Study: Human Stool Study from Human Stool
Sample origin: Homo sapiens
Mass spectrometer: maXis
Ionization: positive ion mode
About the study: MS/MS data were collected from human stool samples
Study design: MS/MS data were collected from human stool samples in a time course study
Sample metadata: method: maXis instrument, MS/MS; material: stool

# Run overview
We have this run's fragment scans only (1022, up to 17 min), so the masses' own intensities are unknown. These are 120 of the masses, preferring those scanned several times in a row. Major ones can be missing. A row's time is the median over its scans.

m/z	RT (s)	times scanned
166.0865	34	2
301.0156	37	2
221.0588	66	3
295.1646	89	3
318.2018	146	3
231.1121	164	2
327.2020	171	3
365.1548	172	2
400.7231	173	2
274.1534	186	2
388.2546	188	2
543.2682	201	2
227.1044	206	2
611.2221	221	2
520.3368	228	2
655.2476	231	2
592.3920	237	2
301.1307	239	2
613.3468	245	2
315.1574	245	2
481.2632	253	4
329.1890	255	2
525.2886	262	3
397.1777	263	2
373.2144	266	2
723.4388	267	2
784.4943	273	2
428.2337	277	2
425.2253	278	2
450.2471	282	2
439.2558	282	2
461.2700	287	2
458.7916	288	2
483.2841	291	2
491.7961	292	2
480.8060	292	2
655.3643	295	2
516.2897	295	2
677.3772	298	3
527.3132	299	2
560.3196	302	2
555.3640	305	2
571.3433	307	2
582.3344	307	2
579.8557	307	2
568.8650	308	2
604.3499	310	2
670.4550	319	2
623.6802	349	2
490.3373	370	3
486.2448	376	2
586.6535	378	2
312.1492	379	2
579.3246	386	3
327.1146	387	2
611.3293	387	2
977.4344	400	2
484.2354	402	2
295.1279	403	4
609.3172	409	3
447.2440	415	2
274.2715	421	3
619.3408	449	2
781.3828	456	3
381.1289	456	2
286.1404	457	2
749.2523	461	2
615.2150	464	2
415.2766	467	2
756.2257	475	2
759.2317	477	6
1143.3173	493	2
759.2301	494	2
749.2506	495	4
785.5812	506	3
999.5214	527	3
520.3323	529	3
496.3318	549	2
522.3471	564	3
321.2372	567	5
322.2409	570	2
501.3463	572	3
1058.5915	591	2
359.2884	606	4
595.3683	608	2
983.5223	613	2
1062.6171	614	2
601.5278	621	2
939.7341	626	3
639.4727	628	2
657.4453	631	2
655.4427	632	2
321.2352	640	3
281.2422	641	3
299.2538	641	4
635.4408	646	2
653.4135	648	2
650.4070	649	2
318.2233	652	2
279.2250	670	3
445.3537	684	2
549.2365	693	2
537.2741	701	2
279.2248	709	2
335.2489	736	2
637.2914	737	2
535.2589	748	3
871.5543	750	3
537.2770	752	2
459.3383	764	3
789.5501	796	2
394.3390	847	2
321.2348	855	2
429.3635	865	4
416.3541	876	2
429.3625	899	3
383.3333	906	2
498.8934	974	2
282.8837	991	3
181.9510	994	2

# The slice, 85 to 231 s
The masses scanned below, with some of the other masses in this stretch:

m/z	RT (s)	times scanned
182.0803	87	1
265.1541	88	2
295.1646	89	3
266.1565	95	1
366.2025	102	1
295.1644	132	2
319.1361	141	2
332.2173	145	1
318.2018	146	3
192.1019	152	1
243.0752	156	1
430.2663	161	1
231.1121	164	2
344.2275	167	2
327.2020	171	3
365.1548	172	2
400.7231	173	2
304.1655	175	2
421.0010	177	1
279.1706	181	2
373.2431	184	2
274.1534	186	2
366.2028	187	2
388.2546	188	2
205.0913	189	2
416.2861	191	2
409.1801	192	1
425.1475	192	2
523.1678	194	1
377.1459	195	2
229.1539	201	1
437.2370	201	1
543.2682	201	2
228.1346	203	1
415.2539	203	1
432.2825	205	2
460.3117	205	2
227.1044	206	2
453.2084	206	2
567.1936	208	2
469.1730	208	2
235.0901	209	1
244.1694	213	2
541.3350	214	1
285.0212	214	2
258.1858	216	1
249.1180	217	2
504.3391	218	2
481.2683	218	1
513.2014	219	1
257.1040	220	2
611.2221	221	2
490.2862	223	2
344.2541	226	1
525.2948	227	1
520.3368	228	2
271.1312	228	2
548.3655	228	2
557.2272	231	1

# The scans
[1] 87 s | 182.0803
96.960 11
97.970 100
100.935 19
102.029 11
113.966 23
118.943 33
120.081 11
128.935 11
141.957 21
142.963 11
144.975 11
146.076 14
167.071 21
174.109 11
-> No annotation.

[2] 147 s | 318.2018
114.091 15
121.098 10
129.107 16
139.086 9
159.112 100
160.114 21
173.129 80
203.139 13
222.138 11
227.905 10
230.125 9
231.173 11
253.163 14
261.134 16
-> Ion formula probably C14H28N3O5+. (p = 0.76).
Peaks:
203.139: C9H19N2O3+
173.129: C8H17N2O2+
159.112: C7H15N2O2+
139.086: C7H11N2O+
121.098: C4H13N2O2+
114.091: C6H12NO+

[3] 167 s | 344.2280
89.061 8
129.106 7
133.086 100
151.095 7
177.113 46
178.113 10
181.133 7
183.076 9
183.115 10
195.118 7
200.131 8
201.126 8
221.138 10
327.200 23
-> Best structure, with high confidence: heptaethylene glycol, OCCOCCOCCOCCOCCOCCOCCO (C14H30O8, [M+NH4]+). (p = 1.00).
Peaks:
327.200: C14H31O8+ loss of NH3
183.115: C14H15+
177.113: C8H17O4+ (*CCOCCOCCOCCO)
151.095: C6H15O4+ (*OCCOCCOCCO)
133.086: C6H13O3+ (*CCOCCOCCO)
89.061: C4H9O2+ (*CCOCCO)
Structure candidates for C14H30O8 [M+NH4]+, most likely first:
heptaethylene glycol, OCCOCCOCCOCCOCCOCCOCCO (1.00)
not listed (0.00)

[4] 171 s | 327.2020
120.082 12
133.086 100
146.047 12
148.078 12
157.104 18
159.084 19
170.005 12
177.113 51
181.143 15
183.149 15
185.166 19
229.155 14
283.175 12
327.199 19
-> Elutes with scan 3, and the two masses fit one molecule, C14H30O8, as [M+NH4]+ there and [M+H]+ here. Without that clue: Precursor loses C6H10O4 to 181.143.

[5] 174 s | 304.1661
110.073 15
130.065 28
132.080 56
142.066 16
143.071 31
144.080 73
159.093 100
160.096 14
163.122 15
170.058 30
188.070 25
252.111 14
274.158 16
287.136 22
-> Ion formula probably C16H22N3O3+. (p = 0.59). Likely class: Carboxylic acids and derivatives.
Peaks:
287.136: C16H19N2O3+ loss of NH3
274.158: C15H20N3O2+ loss of CH2O
252.111: C15H14N3O+
188.070: C11H10NO2+
170.058: C6H8N3O3+
163.122: C10H15N2+
159.093: C10H11N2+
144.080: C10H10N+
143.071: C7H11O3+
142.066: C10H8N+
132.080: C9H10N+
130.065: C9H8N+

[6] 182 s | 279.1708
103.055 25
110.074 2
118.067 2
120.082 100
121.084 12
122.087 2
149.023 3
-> Tentatively 2-[[(2S)-2-amino-3-phenylpropanoyl]amino]hexanoic acid, CCCCC(NC(=O)C(N)Cc1ccccc1)C(=O)O or a related isomer (C15H22N2O3, [M+H]+). (p = 0.52). Likely class: Carboxylic acids and derivatives.
Peaks:
120.082: C8H10N+
103.055: C8H7+

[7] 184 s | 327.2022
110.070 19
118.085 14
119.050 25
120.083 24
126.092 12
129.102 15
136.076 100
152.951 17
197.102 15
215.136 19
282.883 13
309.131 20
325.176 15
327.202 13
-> This mass peaks at the same time as that of scan 3, and together they fit one molecule, C14H30O8, as [M+NH4]+ there and [M+H]+ here. Going by this scan only: Small ions: 118.085 C5H12NO2+.

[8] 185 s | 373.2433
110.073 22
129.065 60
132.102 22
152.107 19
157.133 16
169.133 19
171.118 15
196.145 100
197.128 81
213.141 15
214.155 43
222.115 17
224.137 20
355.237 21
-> C17H33N4O5+; most likely C17H32N4O5 as [M+H]+. No structure assigned. This scan alone may not settle the call. (p = 0.78).
Peaks:
355.237: C17H31N4O4+ loss of H2O
214.155: C10H20N3O2+
213.141: C14H17N2+
197.128: C10H17N2O2+
196.145: C10H18N3O+
171.118: C13H15+
169.133: C9H17N2O+
157.133: C8H17N2O+
152.107: C9H14NO+
132.102: C6H14NO2+
129.065: C5H9N2O2+

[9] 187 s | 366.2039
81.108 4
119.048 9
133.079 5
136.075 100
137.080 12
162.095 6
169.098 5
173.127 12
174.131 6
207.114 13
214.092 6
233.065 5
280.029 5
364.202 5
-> Tentatively Tyr-Ala-Leu, CC(C)CC(NC(=O)C(C)NC(=O)C(N)Cc1ccc(O)cc1)C(=O)O or a related isomer (C18H27N3O5, [M+H]+). (p = 0.50).
Peaks:
207.114: C11H15N2O2+
173.127: C8H17N2O2+
169.098: C8H13N2O2+
136.075: C8H10NO+
Structure candidates for C18H27N3O5 [M+H]+, most likely first:
Tyr-Ala-Leu, CC(C)CC(NC(=O)C(C)NC(=O)C(N)Cc1ccc(O)cc1)C(=O)O (0.20)
Tyr-Ala-Ile, CCC(C)C(NC(=O)C(C)NC(=O)C(N)Cc1ccc(O)cc1)C(=O)O (0.05)
Tyr-Leu-Ala, CC(C)CC(NC(=O)C(N)Cc1ccc(O)cc1)C(=O)NC(C)C(=O)O (0.04)
not listed (0.71)

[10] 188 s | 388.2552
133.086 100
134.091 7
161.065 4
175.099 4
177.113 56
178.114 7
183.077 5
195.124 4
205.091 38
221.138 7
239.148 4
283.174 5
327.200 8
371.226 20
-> [M+NH4]+ of C16H34O9, probably Octaethylene glycol, OCCOCCOCCOCCOCCOCCOCCOCCO. (p = 0.88). Likely class: Organooxygen compounds.
Peaks:
371.226: C16H35O9+ loss of NH3
327.200: C14H31O8+ (*OCCOCCOCCOCCOCCOCCOCCO)
283.174: C12H27O7+ (*OCCOCCOCCOCCOCCOCCO)
195.124: C8H19O5+ (*OCCOCCOCCOCCO)
177.113: C8H17O4+ (*CCOCCOCCOCCO)
133.086: C6H13O3+ (*CCOCCOCCO)
Structure candidates for C16H34O9 [M+NH4]+, most likely first:
Octaethylene glycol, OCCOCCOCCOCCOCCOCCOCCOCCO (0.88)
not listed (0.12)

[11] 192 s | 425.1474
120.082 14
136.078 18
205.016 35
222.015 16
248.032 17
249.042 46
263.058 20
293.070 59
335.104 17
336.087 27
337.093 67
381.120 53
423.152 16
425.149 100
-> Reads as iron adduct ion (FeC17H32NO6Na+). (p = 0.68)

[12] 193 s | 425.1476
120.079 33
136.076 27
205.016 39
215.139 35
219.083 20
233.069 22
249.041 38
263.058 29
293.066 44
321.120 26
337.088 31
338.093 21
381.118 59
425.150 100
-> Not annotated.

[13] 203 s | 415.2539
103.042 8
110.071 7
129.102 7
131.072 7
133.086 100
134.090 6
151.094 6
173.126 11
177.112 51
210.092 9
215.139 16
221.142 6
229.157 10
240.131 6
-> [M+H]+ of C18H38O10, probably Nonaethylene glycol, OCCOCCOCCOCCOCCOCCOCCOCCOCCO. (p = 0.79).
Peaks:
177.112: C8H17O4+ (*CCOCCOCCOCCO)
133.086: C6H13O3+ (*CCOCCOCCO)
131.072: C6H11O3+
Structure candidates for C18H38O10 [M+H]+, most likely first:
Nonaethylene glycol, OCCOCCOCCOCCOCCOCCOCCOCCOCCO (0.79)
not listed (0.21)

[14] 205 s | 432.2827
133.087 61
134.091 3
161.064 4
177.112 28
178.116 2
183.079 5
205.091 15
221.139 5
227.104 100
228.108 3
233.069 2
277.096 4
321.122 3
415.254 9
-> Appears at about the same time as scan 13, and together they fit one molecule, C18H38O10, as [M+H]+ there and [M+NH4]+ here. Tentatively Nonaethylene glycol, OCCOCCOCCOCCOCCOCCOCCOCCOCCO (C18H38O10, [M+NH4]+). (p = 0.68). Likely class: Organooxygen compounds.
Peaks:
415.254: C18H39O10+ loss of NH3
227.104: C15H15O2+
221.139: C10H21O5+
183.079: C13H11O+
177.112: C8H17O4+
133.087: C6H13O3+
Structure candidates for C18H38O10 [M+NH4]+, most likely first:
Nonaethylene glycol, OCCOCCOCCOCCOCCOCCOCCOCCOCCO (0.68)
not listed (0.32)

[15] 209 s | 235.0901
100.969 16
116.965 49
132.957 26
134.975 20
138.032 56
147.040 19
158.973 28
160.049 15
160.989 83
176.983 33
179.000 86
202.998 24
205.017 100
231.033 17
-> Reads as iron adduct ion (FeC11H19N2+). (p = 0.83)

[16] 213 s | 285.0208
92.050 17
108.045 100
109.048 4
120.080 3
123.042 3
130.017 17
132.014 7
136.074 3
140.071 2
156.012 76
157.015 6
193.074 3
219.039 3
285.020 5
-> [M+H]+ of C10H9ClN4O2S, probably Sulfachloropyridazine, Nc1ccc(S(=O)(=O)Nc2ccc(Cl)nn2)cc1. (p = 0.87). Likely class: Benzene and substituted derivatives.
Peaks:
285.020: C10H10ClN4O2S+ (precursor)
156.012: C6H6NO2S+ (*S(=O)(=O)c1ccc(N)cc1)
130.017: C4H5ClN3+ (*Nc1ccc(Cl)nn1)
108.045: C6H6NO+
92.050: C6H6N+ (*c1ccc(N)cc1)
Structure candidates for C10H9ClN4O2S [M+H]+, most likely first:
Sulfachloropyridazine, Nc1ccc(S(=O)(=O)Nc2ccc(Cl)nn2)cc1 (0.87)
Sulfaclozine, Nc1ccc(S(=O)(=O)Nc2cncc(Cl)n2)cc1 (0.04)
not listed (0.09)

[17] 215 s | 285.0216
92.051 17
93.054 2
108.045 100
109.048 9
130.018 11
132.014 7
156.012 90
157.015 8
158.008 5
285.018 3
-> [M+H]+ of C10H9ClN4O2S, probably Sulfachloropyridazine, Nc1ccc(S(=O)(=O)Nc2ccc(Cl)nn2)cc1. (p = 0.84). Likely class: Benzene and substituted derivatives.
Peaks:
285.018: C10H10ClN4O2S+ (precursor)
156.012: C6H6NO2S+ (*S(=O)(=O)c1ccc(N)cc1)
130.018: C4H5ClN3+ (*Nc1ccc(Cl)nn1)
108.045: C6H6NO+
92.051: C6H6N+ (*c1ccc(N)cc1)
Structure candidates for C10H9ClN4O2S [M+H]+, most likely first:
Sulfachloropyridazine, Nc1ccc(S(=O)(=O)Nc2ccc(Cl)nn2)cc1 (0.84)
Sulfaclozine, Nc1ccc(S(=O)(=O)Nc2cncc(Cl)n2)cc1 (0.06)
not listed (0.10)

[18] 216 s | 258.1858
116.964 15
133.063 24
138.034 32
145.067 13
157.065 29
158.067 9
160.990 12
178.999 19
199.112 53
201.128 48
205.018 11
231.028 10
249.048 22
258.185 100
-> Tentatively Dextrorphan, CN1CCC23CCCCC2C1Cc1ccc(O)cc13 (C17H23NO, [M+H]+).

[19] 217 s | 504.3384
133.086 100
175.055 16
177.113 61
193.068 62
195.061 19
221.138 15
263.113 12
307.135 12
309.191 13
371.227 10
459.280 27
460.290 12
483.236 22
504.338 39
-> Ion formula probably C22H50NO11+. The call may need more than this one scan. (p = 0.58).
Peaks:
504.338: C22H50NO11+ (precursor)
459.280: C20H43O11+ loss of C2H7N
371.227: C16H35O9+
263.113: C11H19O7+
221.138: C10H21O5+
177.113: C8H17O4+
133.086: C6H13O3+

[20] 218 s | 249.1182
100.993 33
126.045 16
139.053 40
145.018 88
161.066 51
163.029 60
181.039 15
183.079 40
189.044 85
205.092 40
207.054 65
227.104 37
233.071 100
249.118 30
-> Reads as calcium adduct ion (CaC10H24NOCl+). (p = 0.53)

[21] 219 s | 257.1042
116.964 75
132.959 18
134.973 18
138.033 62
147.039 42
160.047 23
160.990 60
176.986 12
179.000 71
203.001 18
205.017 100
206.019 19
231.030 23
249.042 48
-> Likely metal adduct ion. (p = 0.71)

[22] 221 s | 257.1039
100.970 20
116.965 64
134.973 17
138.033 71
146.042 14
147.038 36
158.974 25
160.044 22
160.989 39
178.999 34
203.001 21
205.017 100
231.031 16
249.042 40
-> Likely metal adduct ion. (p = 0.71)

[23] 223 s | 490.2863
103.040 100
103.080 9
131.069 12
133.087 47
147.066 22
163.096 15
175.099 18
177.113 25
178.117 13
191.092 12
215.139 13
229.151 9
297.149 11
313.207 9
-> Ion formula probably C20H44NO12+. This ion alone may not settle the call. (p = 0.75).
Peaks:
191.092: C8H15O5+
177.113: C8H17O4+
163.096: C7H15O4+
147.066: C6H11O4+
133.087: C6H13O3+
131.069: C6H11O3+
103.040: C4H7O3+

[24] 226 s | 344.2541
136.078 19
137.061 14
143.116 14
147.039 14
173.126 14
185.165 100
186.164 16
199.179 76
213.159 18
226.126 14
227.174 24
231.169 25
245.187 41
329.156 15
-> Ion formula probably C17H34N3O4+. (p = 0.52).
Peaks:
245.187: C12H25N2O3+ loss of C5H9NO
231.169: C11H23N2O3+
227.174: C12H23N2O2+
213.159: C11H21N2O2+
199.179: C11H23N2O+
185.165: C10H21N2O+
147.039: C4H7N2O4+
137.061: C8H9O2+
Structure candidates for C17H33N3O4 [M+H]+, most likely first:
Val-Ile-Leu, CCC(C)C(NC(=O)C(N)C(C)C)C(=O)NC(CC(C)C)C(=O)O (0.05)
Ile-Ile-Val, CCC(C)C(N)C(=O)NC(C(=O)NC(C(=O)O)C(C)C)C(C)CC (0.04)
Val-Leu-Ile, CCC(C)C(NC(=O)C(CC(C)C)NC(=O)C(N)C(C)C)C(=O)O (0.03)
not listed (0.88)

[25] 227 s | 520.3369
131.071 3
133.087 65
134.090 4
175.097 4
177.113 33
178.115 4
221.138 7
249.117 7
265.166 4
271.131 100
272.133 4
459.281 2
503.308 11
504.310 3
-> [M+NH4]+ of C22H46O12, probably undecaethylene glycol, OCCOCCOCCOCCOCCOCCOCCOCCOCCOCCOCCO. This scan alone may not settle the call. (p = 0.78).
Peaks:
503.308: C22H47O12+ loss of NH3
271.131: C17H19O3+
221.138: C10H21O5+ (*CCOCCOCCOCCOCCO)
177.113: C8H17O4+ (*CCOCCOCCOCCO)
133.087: C6H13O3+ (*CCOCCOCCO)
Structure candidates for C22H46O12 [M+NH4]+, most likely first:
undecaethylene glycol, OCCOCCOCCOCCOCCOCCOCCOCCOCCOCCOCCO (0.78)
not listed (0.22)

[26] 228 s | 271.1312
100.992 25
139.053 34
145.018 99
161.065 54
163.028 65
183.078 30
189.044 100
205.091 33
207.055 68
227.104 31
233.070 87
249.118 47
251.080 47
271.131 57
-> Reads as calcium adduct ion (CaC9H24N2O3Na+). (p = 0.55)

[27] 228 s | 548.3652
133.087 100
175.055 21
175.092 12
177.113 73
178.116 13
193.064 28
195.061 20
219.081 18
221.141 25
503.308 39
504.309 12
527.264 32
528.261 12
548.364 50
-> Precursor loses C2H7N to 503.308.

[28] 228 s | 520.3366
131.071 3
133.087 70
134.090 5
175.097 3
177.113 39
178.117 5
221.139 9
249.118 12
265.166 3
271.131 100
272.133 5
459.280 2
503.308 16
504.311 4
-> [M+NH4]+ of C22H46O12, probably undecaethylene glycol, OCCOCCOCCOCCOCCOCCOCCOCCOCCOCCOCCO. This scan alone may not settle the call. (p = 0.78).
Peaks:
503.308: C22H47O12+ loss of NH3
271.131: C17H19O3+
221.139: C10H21O5+ (*CCOCCOCCOCCOCCO)
177.113: C8H17O4+ (*CCOCCOCCOCCO)
133.087: C6H13O3+ (*CCOCCOCCO)
Structure candidates for C22H46O12 [M+NH4]+, most likely first:
undecaethylene glycol, OCCOCCOCCOCCOCCOCCOCCOCCOCCOCCOCCO (0.78)
not listed (0.22)

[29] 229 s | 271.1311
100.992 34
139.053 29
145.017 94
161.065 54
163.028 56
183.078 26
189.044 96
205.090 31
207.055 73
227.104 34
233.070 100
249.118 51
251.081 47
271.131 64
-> Reads as calcium adduct ion (CaC9H24N2O3Na+). (p = 0.55)

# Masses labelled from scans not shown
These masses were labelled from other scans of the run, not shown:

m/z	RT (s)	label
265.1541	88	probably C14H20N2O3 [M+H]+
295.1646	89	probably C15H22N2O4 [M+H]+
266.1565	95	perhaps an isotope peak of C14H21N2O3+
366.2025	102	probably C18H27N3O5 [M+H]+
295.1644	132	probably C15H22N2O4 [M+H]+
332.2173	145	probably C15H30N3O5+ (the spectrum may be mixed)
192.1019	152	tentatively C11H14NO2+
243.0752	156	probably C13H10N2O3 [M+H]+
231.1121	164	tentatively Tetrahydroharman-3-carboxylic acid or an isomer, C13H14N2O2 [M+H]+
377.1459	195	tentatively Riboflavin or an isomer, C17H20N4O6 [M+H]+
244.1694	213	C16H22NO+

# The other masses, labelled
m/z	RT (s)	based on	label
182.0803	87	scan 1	unknown
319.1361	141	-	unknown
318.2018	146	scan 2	tentatively C14H28N3O5+
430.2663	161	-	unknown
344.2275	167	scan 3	heptaethylene glycol, C14H30O8 [M+NH4]+, usually a lab contaminant
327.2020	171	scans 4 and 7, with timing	probably [M+H]+ of the molecule that gives 344.2275 (heptaethylene glycol), usually a lab contaminant
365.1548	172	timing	probably [M+K]+ of the molecule that gives 344.2275 (heptaethylene glycol), usually a lab contaminant
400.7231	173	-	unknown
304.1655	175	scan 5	tentatively C16H22N3O3+
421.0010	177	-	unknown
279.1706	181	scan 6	tentatively 2-[[(2S)-2-amino-3-phenylpropanoyl]amino]hexanoic acid or an isomer, C15H22N2O3 [M+H]+
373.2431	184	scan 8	probably C17H32N4O5 [M+H]+
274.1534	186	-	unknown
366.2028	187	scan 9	tentatively Tyr-Ala-Leu or an isomer, C18H27N3O5 [M+H]+
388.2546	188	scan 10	likely Octaethylene glycol, C16H34O9 [M+NH4]+, usually a lab contaminant
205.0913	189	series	probably a PEG-type polymer or detergent, one of a series 44.026 Da apart in neutral mass
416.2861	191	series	probably a PEG-type polymer or detergent, one of a series 44.026 Da apart in neutral mass
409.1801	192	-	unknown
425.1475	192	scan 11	probably an iron adduct ion, in a PEG-type series, so probably a contaminant
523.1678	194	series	probably a PEG-type polymer or detergent, one of a series 44.026 Da apart in neutral mass
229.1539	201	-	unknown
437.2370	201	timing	probably [M+Na]+ of the molecule that gives 415.2539 (likely Nonaethylene glycol), usually a lab contaminant
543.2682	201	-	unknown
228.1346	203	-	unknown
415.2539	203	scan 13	likely Nonaethylene glycol, C18H38O10 [M+H]+, usually a lab contaminant
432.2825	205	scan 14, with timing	probably [M+NH4]+ of the molecule that gives 415.2539 (likely Nonaethylene glycol), usually a lab contaminant
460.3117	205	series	probably a PEG-type polymer or detergent, one of a series 44.026 Da apart in neutral mass
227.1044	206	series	probably a PEG-type polymer or detergent, one of a series 44.026 Da apart in neutral mass
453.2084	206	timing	probably [M+K]+ of the molecule that gives 415.2539 (likely Nonaethylene glycol), usually a lab contaminant
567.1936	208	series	probably a PEG-type polymer or detergent, one of a series 44.026 Da apart in neutral mass
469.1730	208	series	probably a PEG-type polymer or detergent, one of a series 44.026 Da apart in neutral mass
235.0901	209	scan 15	probably an iron adduct ion, in a PEG-type series, so probably a contaminant
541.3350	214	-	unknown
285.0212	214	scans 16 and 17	likely Sulfachloropyridazine, C10H9ClN4O2S [M+H]+, often an added standard
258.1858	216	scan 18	tentatively Dextrorphan, C17H23NO [M+H]+
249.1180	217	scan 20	probably a calcium adduct ion, in a PEG-type series, so probably a contaminant
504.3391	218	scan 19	tentatively C22H50NO11+, in a PEG-type series, so probably a contaminant
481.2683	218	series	probably a PEG-type polymer or detergent, one of a series 44.026 Da apart in neutral mass
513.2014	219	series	probably a PEG-type polymer or detergent, one of a series 44.026 Da apart in neutral mass
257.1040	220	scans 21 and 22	probably a metal adduct ion, in a PEG-type series, so probably a contaminant
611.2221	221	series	probably a PEG-type polymer or detergent, one of a series 44.026 Da apart in neutral mass
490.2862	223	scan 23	tentatively C20H44NO12+
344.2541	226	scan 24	tentatively C17H34N3O4+
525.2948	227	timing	probably [M+Na]+ of the molecule that gives 520.3368 (likely undecaethylene glycol), usually a lab contaminant
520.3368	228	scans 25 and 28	likely undecaethylene glycol, C22H46O12 [M+NH4]+, usually a lab contaminant
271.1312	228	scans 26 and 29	probably a calcium adduct ion, in a PEG-type series, so probably a contaminant
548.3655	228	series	probably a PEG-type polymer or detergent, one of a series 44.026 Da apart in neutral mass
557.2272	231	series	probably a PEG-type polymer or detergent, one of a series 44.026 Da apart in neutral mass

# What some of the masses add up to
- At 167 s, 3 masses probably come from one molecule, heptaethylene glycol (C14H30O8), usually a lab contaminant: 344.2275 [M+NH4]+, 327.2020 [M+H]+ and 365.1548 [M+K]+.
- At 203 s, 4 masses probably come from one molecule, likely Nonaethylene glycol (C18H38O10), usually a lab contaminant: 415.2539 [M+H]+, 437.2370 [M+Na]+, 432.2825 [M+NH4]+ and 453.2084 [M+K]+.
- At 228 s, 2 masses probably come from one molecule, likely undecaethylene glycol (C22H46O12), usually a lab contaminant: 520.3368 [M+NH4]+ and 525.2948 [M+Na]+.